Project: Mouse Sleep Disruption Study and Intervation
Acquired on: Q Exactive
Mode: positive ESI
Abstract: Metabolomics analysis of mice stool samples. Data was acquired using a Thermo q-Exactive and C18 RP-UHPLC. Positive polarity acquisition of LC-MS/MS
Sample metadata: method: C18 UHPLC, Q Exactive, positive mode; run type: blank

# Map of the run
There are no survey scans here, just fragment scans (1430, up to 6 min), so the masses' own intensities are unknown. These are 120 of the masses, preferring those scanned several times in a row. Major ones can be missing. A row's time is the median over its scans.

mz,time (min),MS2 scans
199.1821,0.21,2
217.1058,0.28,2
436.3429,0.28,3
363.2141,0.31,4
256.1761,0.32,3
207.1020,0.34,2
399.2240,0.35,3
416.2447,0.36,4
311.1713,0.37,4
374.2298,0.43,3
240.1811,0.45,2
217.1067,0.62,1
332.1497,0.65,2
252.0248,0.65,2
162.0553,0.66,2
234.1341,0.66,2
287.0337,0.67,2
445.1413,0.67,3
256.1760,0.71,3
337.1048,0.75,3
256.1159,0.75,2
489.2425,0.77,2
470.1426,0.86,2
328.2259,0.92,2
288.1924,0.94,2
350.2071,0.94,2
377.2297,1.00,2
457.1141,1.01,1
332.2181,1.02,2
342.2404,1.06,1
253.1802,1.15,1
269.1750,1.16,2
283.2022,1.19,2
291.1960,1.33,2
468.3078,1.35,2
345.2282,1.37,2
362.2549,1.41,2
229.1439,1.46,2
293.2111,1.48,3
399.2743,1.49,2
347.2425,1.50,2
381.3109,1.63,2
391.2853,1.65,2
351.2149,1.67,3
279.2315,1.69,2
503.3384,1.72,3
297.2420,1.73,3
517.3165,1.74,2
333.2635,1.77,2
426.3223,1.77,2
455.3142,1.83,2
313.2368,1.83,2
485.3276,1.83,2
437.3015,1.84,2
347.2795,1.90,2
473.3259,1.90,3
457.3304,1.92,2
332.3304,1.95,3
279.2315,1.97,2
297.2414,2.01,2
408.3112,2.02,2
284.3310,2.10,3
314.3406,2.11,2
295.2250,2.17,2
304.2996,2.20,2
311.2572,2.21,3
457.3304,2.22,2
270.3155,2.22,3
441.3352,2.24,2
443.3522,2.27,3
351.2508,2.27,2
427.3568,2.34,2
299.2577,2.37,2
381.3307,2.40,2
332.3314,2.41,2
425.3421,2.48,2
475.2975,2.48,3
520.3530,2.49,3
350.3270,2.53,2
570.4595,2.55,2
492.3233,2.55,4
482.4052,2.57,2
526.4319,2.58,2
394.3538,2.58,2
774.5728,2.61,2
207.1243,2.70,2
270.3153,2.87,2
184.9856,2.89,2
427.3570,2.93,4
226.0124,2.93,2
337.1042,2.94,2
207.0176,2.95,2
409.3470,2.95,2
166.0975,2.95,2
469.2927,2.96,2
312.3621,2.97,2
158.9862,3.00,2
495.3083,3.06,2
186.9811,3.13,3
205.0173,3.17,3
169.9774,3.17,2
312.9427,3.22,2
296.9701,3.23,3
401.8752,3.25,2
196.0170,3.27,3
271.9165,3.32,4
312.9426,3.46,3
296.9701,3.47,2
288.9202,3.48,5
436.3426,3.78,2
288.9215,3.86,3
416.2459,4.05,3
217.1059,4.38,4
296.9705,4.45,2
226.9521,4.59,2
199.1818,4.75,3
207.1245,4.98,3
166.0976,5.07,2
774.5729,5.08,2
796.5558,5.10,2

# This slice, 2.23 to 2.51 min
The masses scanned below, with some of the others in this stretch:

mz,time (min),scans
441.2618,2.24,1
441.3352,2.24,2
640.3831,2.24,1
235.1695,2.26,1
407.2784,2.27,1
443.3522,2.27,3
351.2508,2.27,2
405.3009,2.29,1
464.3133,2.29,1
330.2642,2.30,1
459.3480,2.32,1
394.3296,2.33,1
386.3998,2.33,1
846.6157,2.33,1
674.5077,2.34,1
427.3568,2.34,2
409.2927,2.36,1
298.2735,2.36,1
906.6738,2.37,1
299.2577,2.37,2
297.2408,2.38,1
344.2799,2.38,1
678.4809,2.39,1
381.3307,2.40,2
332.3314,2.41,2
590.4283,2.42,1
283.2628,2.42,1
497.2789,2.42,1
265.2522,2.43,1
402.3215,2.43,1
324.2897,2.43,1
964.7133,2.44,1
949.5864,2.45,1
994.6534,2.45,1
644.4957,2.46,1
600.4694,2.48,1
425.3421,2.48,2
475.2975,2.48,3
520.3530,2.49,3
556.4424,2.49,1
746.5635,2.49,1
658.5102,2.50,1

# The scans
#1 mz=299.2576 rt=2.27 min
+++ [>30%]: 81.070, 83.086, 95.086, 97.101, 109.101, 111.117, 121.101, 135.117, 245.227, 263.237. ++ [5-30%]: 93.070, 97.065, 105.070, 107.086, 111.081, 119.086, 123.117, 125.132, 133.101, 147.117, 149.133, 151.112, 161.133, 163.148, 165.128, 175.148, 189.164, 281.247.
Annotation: Composition C18H35O3+; not identified further. (p = 1.00).
Fragment ions: 81.070: C6H9+; 83.086: C6H11+; 93.070: C7H9+; 95.086: C7H11+; 97.065: C6H9O+; 97.101: C7H13+; 105.070: C8H9+; 107.086: C8H11+; 109.101: C8H13+ (C10H22O3 lost); 111.081: C7H11O+ (C11H24O2 lost); 111.117: C8H15+ (C10H20O3 lost); 119.086: C9H11+; 121.101: C9H13+; 123.117: C9H15+ (C9H20O3 lost); 125.132: C9H17+ (C9H18O3 lost); 133.101: C10H13+; 135.117: C10H15+; 147.117: C11H15+; 149.133: C11H17+; 151.112: C10H15O+; 161.133: C12H17+; 163.148: C12H19+; 245.227: C18H29+ (3 H2O lost); 263.237: C18H31O+ (2 H2O lost); 281.247: C18H33O2+ (H2O lost)

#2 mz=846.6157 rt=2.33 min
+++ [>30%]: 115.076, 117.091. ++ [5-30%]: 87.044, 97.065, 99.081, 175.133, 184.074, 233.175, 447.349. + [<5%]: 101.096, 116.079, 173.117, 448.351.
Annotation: Best ion formula, uncertain: C42H88NO15+. (p = 0.65).
Fragment ions: 87.044: C4H7O2+; 97.065: C6H9O+; 99.081: C6H11O+; 115.076: C6H11O2+; 117.091: C6H13O2+; 175.133: C9H19O3+; 233.175: C12H25O4+; 447.349: C28H47O4+
Ranked candidates for C42H84O15 [M+NH4]+: CC(O)COC(C)COC(C)COC(C)COC(C)COC(C)COC(C)COC(C)COC(C)COC(C)COC(C)COC(C)COC(C)COCC1CO1 (in silico) 15%; not listed 85%

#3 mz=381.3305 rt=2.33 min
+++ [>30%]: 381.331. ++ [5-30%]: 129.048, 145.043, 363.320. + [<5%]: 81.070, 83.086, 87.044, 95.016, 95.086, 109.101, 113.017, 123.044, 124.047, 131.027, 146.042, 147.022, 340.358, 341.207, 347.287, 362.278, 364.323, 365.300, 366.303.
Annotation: Precursor loses H2O to 363.320. Low-mass fragments fit 95.086 C7H11+, 87.044 C4H7O2+, 81.070 C6H9+. No formula scored well. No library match.

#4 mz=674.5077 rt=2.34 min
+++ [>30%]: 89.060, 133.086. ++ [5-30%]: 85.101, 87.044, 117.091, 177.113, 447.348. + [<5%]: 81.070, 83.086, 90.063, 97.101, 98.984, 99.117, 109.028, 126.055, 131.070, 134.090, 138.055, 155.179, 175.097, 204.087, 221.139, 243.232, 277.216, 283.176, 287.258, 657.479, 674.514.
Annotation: Tentatively CCCCCCCCCCCOCCOCCOCCOCCOCCOCCOCCOCCOCCOCCOCCO or a related isomer (C33H68O12, [M+NH4]+). (p = 0.62). Likely class: Organooxygen compounds.
Fragment ions: 85.101: C6H13+; 87.044: C4H7O2+; 89.060: C4H9O2+; 97.101: C7H13+; 99.117: C7H15+; 117.091: C6H13O2+; 133.086: C6H13O3+; 155.179: C11H23+; 177.113: C8H17O4+; 204.087: C8H14NO5+; 221.139: C10H21O5+; 243.232: C15H31O2+; 657.479: C33H69O12+ (NH3 lost); 674.514: C33H72NO12+ (precursor)

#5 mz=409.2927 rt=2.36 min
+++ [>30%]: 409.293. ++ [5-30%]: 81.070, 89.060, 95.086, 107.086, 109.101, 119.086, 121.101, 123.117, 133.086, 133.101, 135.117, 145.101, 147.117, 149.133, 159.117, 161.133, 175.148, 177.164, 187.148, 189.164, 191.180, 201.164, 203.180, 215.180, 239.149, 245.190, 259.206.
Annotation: Low-mass fragments fit 161.133 C12H17+, 159.117 C12H15+, 149.133 C11H17+, 147.117 C11H15+, 145.101 C11H13+, 135.117 C10H15+, 133.101 C10H13+, 123.117 C9H15+, 121.101 C9H13+, 119.086 C9H11+, 109.101 C8H13+, 107.086 C8H11+, 95.086 C7H11+, 89.060 C4H9O2+, 81.070 C6H9+. Possible markers: 89.060 (polyethylene glycol unit). Candidate ion formulas, none certain: C24H41O5+ 0.36. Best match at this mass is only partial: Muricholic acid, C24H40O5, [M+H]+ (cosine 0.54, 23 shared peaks).

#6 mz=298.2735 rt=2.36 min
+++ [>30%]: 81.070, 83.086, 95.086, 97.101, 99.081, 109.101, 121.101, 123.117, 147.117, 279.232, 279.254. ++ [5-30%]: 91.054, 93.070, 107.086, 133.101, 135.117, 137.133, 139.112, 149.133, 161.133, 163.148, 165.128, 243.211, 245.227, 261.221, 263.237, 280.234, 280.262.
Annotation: Composition C18H36NO2+; not identified further. (p = 1.00).
Fragment ions: 81.070: C6H9+; 83.086: C6H11+; 91.054: C7H7+; 93.070: C7H9+; 95.086: C7H11+; 97.101: C7H13+; 99.081: C6H11O+ (C12H25NO lost); 107.086: C8H11+; 109.101: C8H13+ (C10H23NO2 lost); 121.101: C9H13+; 123.117: C9H15+ (C9H21NO2 lost); 133.101: C10H13+; 135.117: C10H15+; 137.133: C10H17+ (C8H19NO2 lost); 139.112: C9H15O+ (C9H21NO lost); 147.117: C11H15+; 149.133: C11H17+; 161.133: C12H17+; 163.148: C12H19+; 245.227: C18H29+ (2 H2O + NH3 lost); 263.237: C18H31O+ (H2O + NH3 lost); 280.262: C18H34NO+ (H2O lost)

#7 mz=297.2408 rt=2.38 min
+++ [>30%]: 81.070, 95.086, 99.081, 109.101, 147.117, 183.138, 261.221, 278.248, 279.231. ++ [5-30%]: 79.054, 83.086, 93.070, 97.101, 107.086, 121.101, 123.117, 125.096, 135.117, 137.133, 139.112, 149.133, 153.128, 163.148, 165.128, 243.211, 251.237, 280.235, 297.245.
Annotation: Composition C18H33O3+; not identified further. (p = 1.00).
Fragment ions: 79.054: C6H7+; 81.070: C6H9+; 83.086: C6H11+; 93.070: C7H9+; 95.086: C7H11+; 97.101: C7H13+; 99.081: C6H11O+ (C12H22O2 lost); 107.086: C8H11+ (C10H22O3 lost); 109.101: C8H13+ (C10H20O3 lost); 121.101: C9H13+ (C9H20O3 lost); 123.117: C9H15+ (C9H18O3 lost); 125.096: C8H13O+ (C10H20O2 lost); 135.117: C10H15+ (C8H18O3 lost); 137.133: C10H17+ (C8H16O3 lost); 139.112: C9H15O+ (C9H18O2 lost); 147.117: C11H15+; 149.133: C11H17+ (C7H16O3 lost); 153.128: C10H17O+ (C8H16O2 lost); 163.148: C12H19+ (C6H14O3 lost); 165.128: C11H17O+ (C7H16O2 lost); 183.138: C11H19O2+ (C7H14O lost); 243.211: C18H27+ (3 H2O lost); 251.237: C17H31O+ (CH2O2 lost); 261.221: C18H29O+ (2 H2O lost); 279.231: C18H31O2+ (H2O lost); 297.245: C18H33O3+ (precursor)

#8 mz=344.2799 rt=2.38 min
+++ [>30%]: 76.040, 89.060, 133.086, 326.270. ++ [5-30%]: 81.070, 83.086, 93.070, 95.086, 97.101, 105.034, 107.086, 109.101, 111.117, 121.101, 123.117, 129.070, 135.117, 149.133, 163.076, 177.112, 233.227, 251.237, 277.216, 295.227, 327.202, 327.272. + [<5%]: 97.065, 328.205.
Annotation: The ion is best explained as C19H38NO4+.
Fragment ions: 76.040: C2H6NO2+; 81.070: C6H9+; 83.086: C6H11+; 93.070: C7H9+; 95.086: C7H11+; 97.065: C6H9O+; 97.101: C7H13+; 105.034: C7H5O+; 107.086: C8H11+; 109.101: C8H13+; 111.117: C8H15+; 121.101: C9H13+; 123.117: C9H15+; 129.070: C10H9+; 135.117: C10H15+; 149.133: C11H17+; 163.076: C10H11O2+; 233.227: C17H29+; 251.237: C17H31O+ (C2H7NO3 lost); 277.216: C18H29O2+; 295.227: C18H31O3+; 326.270: C19H36NO3+ (H2O lost)

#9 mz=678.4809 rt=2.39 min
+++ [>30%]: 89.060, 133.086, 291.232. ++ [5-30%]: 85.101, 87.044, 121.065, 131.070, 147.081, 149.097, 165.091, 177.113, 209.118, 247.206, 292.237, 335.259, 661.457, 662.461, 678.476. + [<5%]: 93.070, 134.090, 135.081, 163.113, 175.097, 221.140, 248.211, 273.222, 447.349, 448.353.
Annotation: Tentatively CCCCCCCCCc1ccc(OCCOCCOCCOCCOCCOCCOCCOCCOCCOCCO)cc1 or a related isomer (C35H64O11, [M+NH4]+). (p = 0.52). Likely class: Phenol ethers.
Fragment ions: 85.101: C6H13+; 87.044: C4H7O2+; 89.060: C4H9O2+; 93.070: C7H9+; 121.065: C8H9O+; 131.070: C6H11O3+; 133.086: C6H13O3+; 147.081: C10H11O+; 149.097: C10H13O+; 163.113: C11H15O+; 165.091: C10H13O2+; 175.097: C8H15O4+; 177.113: C8H17O4+; 209.118: C12H17O3+; 247.206: C17H27O+; 291.232: C19H31O2+; 335.259: C21H35O3+; 661.457: C35H65O11+ (NH3 lost); 678.476: C35H68NO11+ (precursor)
Ranked candidates for C35H64O11 [M+NH4]+: CCCCCCCCCc1ccc(OCCOCCOCCOCCOCCOCCOCCOCCOCCOCCO)cc1 18%; CCCCCCC(C)(C)c1ccc(OCCOCCOCCOCCOCCOCCOCCOCCOCCOCCO)cc1 14%; CC(C)CC(C)CC(C)c1ccc(OCCOCCOCCOCCOCCOCCOCCOCCOCCOCCO)cc1 6%; not listed 62%

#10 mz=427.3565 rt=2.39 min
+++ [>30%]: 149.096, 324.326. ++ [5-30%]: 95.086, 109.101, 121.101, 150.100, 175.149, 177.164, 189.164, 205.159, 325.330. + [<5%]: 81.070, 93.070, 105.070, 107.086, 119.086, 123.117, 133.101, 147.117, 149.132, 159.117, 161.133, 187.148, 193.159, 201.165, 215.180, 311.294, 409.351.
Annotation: Best ion formula, uncertain: C29H47O2+. Much of the strong signal is not assigned to this ion.

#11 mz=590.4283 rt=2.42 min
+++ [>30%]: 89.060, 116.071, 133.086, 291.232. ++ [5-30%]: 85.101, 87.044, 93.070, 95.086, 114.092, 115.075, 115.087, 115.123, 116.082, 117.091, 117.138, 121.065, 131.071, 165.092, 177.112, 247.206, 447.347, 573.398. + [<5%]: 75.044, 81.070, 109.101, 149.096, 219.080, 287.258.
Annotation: Composition C31H60NO9+; not identified further. (p = 1.00). Likely class: Phenol ethers.
Fragment ions: 75.044: C3H7O2+; 81.070: C6H9+; 85.101: C6H13+; 87.044: C4H7O2+; 93.070: C7H9+; 95.086: C7H11+; 109.101: C8H13+; 115.075: C6H11O2+; 117.091: C6H13O2+; 121.065: C8H9O+; 131.071: C6H11O3+; 149.096: C10H13O+; 165.092: C10H13O2+; 219.080: C16H11O+; 247.206: C17H27O+; 287.258: C17H35O3+; 291.232: C19H31O2+; 447.347: C28H47O4+; 573.398: C31H57O9+ (NH3 lost)

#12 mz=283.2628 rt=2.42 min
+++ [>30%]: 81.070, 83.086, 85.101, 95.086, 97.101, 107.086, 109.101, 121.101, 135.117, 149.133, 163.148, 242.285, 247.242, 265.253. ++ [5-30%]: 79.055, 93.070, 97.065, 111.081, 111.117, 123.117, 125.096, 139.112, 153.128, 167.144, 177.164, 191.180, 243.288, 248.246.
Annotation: Composition C18H35O2+; not identified further. (p = 1.00).
Fragment ions: 79.055: C6H7+; 81.070: C6H9+; 83.086: C6H11+; 85.101: C6H13+ (C12H22O2 lost); 93.070: C7H9+; 95.086: C7H11+ (C11H24O2 lost); 97.065: C6H9O+ (C12H26O lost); 97.101: C7H13+ (C11H22O2 lost); 107.086: C8H11+; 109.101: C8H13+ (C10H22O2 lost); 111.081: C7H11O+ (C11H24O lost); 111.117: C8H15+ (C10H20O2 lost); 121.101: C9H13+; 123.117: C9H15+ (C9H20O2 lost); 125.096: C8H13O+ (C10H22O lost); 135.117: C10H15+; 139.112: C9H15O+ (C9H20O lost); 149.133: C11H17+; 153.128: C10H17O+ (C8H18O lost); 167.144: C11H19O+ (C7H16O lost); 247.242: C18H31+ (2 H2O lost); 265.253: C18H33O+ (H2O lost)

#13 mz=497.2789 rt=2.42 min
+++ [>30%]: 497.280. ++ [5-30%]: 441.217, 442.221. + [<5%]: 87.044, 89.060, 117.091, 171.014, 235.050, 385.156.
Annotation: C28H43NaO4P+; most likely C28H43O4P as [M+Na]+. No structure assigned. (p = 0.84). Likely class: Organic phosphoric acids and derivatives. Another ion of the same compound would help confirm this.
Fragment ions: 385.156: C20H27NaO4P+ (C8H16 lost); 441.217: C24H35NaO4P+ (C4H8 lost); 497.280: C28H43NaO4P+ (precursor)

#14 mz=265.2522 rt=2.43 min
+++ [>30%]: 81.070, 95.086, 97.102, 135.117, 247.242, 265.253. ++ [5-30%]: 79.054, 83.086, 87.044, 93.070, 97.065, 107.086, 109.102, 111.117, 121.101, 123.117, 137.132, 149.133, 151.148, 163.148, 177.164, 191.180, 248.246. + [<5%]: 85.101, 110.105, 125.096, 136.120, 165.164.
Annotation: Composition C18H33O+; not identified further. (p = 1.00). Likely class: Fatty Acyls.
Fragment ions: 79.054: C6H7+ (C12H26O lost); 81.070: C6H9+ (C12H24O lost); 83.086: C6H11+ (C12H22O lost); 85.101: C6H13+ (C12H20O lost); 93.070: C7H9+ (C11H24O lost); 95.086: C7H11+ (C11H22O lost); 97.065: C6H9O+ (C12H24 lost); 97.102: C7H13+ (C11H20O lost); 107.086: C8H11+ (C10H22O lost); 109.102: C8H13+ (C10H20O lost); 111.117: C8H15+ (C10H18O lost); 121.101: C9H13+ (C9H20O lost); 123.117: C9H15+ (C9H18O lost); 125.096: C8H13O+ (C10H20 lost); 135.117: C10H15+ (C8H18O lost); 137.132: C10H17+ (C8H16O lost); 149.133: C11H17+ (C7H16O lost); 151.148: C11H19+ (C7H14O lost); 163.148: C12H19+ (C6H14O lost); 165.164: C12H21+ (C6H12O lost); 177.164: C13H21+ (C5H12O lost); 191.180: C14H23+ (C4H10O lost); 247.242: C18H31+ (H2O lost); 265.253: C18H33O+ (precursor)

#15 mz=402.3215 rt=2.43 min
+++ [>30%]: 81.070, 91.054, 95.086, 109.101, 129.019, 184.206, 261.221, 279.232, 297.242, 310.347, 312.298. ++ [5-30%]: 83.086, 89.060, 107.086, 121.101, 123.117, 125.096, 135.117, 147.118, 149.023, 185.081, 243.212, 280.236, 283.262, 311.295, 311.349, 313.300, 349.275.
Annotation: Best ion formula, uncertain: C22H44NO5+. (p = 0.55).
Fragment ions: 81.070: C6H9+; 83.086: C6H11+; 91.054: C7H7+; 95.086: C7H11+; 107.086: C8H11+; 109.101: C8H13+; 121.101: C9H13+; 123.117: C9H15+; 125.096: C8H13O+; 129.019: C5H5O4+; 135.117: C10H15+; 147.118: C11H15+; 184.206: C12H26N+; 185.081: C9H13O4+; 283.262: C18H35O2+ (C4H9NO3 lost); 297.242: C18H33O3+ (C4H11NO2 lost); 311.295: C20H39O2+ (C2H5NO3 lost); 349.275: C22H37O3+ (2 H2O + NH3 lost)

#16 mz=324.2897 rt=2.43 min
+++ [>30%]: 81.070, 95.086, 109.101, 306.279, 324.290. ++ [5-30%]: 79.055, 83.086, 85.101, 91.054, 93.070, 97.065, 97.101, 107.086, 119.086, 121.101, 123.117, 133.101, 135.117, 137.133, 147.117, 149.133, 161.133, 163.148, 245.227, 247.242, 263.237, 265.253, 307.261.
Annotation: Composition C20H38NO2+; not identified further. (p = 0.99).
Fragment ions: 79.055: C6H7+; 81.070: C6H9+; 83.086: C6H11+; 85.101: C6H13+; 91.054: C7H7+; 93.070: C7H9+; 95.086: C7H11+; 97.065: C6H9O+; 97.101: C7H13+; 107.086: C8H11+; 109.101: C8H13+; 119.086: C9H11+; 121.101: C9H13+; 123.117: C9H15+; 133.101: C10H13+; 135.117: C10H15+ (C10H23NO2 lost); 137.133: C10H17+ (C10H21NO2 lost); 147.117: C11H15+; 149.133: C11H17+ (C9H21NO2 lost); 161.133: C12H17+; 163.148: C12H19+ (C8H19NO2 lost); 245.227: C18H29+; 247.242: C18H31+ (C2H7NO2 lost); 263.237: C18H31O+ (C2H7NO lost); 265.253: C18H33O+ (C2H5NO lost); 306.279: C20H36NO+ (H2O lost); 324.290: C20H38NO2+ (precursor)

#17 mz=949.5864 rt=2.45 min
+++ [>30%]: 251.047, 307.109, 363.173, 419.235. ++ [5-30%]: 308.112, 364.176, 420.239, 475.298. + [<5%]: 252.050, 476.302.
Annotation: Best ion formula, uncertain: C56H87O8P2+. (p = 0.68).
Fragment ions: 251.047: C12H12O4P+

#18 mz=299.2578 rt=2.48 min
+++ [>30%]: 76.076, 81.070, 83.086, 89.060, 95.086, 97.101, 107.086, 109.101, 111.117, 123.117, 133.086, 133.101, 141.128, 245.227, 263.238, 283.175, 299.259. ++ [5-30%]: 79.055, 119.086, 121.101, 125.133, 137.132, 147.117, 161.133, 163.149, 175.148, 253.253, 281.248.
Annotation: C18H35O3+; most likely C18H34O3 as [M+H]+. No structure assigned. (p = 0.79).
Fragment ions: 79.055: C6H7+; 81.070: C6H9+; 83.086: C6H11+; 95.086: C7H11+; 97.101: C7H13+; 107.086: C8H11+; 109.101: C8H13+ (C10H22O3 lost); 111.117: C8H15+ (C10H20O3 lost); 119.086: C9H11+; 121.101: C9H13+; 123.117: C9H15+ (C9H20O3 lost); 125.133: C9H17+ (C9H18O3 lost); 133.101: C10H13+; 137.132: C10H17+ (C8H18O3 lost); 141.128: C9H17O+ (C9H18O2 lost); 147.117: C11H15+; 161.133: C12H17+; 163.149: C12H19+; 245.227: C18H29+ (3 H2O lost); 253.253: C17H33O+ (CH2O2 lost); 263.238: C18H31O+ (2 H2O lost); 281.248: C18H33O2+ (H2O lost); 299.259: C18H35O3+ (precursor)
Ranked candidates for C18H34O3 [M+H]+: FA 18:1+1O, CCCCCCCCC1OC1CCCCCCCC(=O)O 30%; 10-Oxooctadecanoic acid, CCCCCCCCC(=O)CCCCCCCCC(=O)O 5%; 12-Oxooctadecanoic acid, CCCCCCC(=O)CCCCCCCCCCC(=O)O 4%; not listed 61%

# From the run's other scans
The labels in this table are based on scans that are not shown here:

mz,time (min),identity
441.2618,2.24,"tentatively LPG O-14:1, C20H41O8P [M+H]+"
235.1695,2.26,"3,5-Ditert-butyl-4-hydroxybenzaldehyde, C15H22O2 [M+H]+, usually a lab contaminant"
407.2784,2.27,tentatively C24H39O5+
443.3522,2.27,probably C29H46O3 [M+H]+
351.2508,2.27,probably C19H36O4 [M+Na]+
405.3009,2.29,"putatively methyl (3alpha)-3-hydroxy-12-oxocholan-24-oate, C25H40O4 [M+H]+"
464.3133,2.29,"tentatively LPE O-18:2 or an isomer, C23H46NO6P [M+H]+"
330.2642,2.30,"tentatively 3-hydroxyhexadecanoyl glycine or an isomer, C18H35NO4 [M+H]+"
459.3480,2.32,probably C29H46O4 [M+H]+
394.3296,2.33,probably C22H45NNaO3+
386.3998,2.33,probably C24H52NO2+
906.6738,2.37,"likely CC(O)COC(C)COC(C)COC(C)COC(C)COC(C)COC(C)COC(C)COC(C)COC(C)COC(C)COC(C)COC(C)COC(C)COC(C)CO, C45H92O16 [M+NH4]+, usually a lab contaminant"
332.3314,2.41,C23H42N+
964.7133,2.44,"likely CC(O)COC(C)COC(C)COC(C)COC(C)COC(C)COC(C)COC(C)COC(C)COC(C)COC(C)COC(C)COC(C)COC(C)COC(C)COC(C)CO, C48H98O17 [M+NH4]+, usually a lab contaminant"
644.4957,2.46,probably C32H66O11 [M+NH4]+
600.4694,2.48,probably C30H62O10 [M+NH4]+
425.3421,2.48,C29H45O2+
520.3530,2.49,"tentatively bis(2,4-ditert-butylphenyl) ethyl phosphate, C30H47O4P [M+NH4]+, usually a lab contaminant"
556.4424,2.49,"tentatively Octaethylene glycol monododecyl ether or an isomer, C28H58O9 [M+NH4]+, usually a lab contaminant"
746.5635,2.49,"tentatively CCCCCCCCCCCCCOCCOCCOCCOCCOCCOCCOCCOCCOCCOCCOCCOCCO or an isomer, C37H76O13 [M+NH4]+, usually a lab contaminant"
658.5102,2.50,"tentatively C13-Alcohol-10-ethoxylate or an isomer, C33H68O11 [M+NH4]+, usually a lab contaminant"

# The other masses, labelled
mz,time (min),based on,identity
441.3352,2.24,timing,probably [M+H-H2O]+ of the molecule that gives 459.3480 (C29H46O4)
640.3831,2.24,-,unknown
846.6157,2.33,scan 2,tentatively C42H88NO15+
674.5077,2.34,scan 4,"tentatively CCCCCCCCCCCOCCOCCOCCOCCOCCOCCOCCOCCOCCOCCOCCO or an isomer, C33H68O12 [M+NH4]+, usually a lab contaminant"
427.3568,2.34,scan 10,tentatively C29H47O2+ (the spectrum may be mixed)
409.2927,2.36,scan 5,unknown
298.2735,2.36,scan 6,C18H36NO2+
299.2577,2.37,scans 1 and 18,probably C18H34O3 [M+H]+
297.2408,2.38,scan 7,C18H33O3+
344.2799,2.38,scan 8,C19H38NO4+
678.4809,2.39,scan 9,"tentatively CCCCCCCCCc1ccc(OCCOCCOCCOCCOCCOCCOCCOCCOCCOCCO)cc1 or an isomer, C35H64O11 [M+NH4]+, usually a lab contaminant"
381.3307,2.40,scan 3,unknown
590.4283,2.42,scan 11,C31H60NO9+
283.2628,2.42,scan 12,C18H35O2+
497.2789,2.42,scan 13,probably C28H43O4P [M+Na]+
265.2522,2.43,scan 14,C18H33O+
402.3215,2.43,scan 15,tentatively C22H44NO5+
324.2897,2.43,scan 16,C20H38NO2+
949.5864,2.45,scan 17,tentatively C56H87O8P2+
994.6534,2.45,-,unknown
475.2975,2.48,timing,probably [M+H]+ of the molecule that gives 497.2789 (C28H43O4P)

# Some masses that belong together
- At 2.32 min, 2 masses probably come from one molecule, C29H46O4: 459.3480 [M+H]+ and 441.3352 [M+H-H2O]+.
- At 2.42 min, 2 masses probably come from one molecule, C28H43O4P: 497.2789 [M+Na]+ and 475.2975 [M+H]+.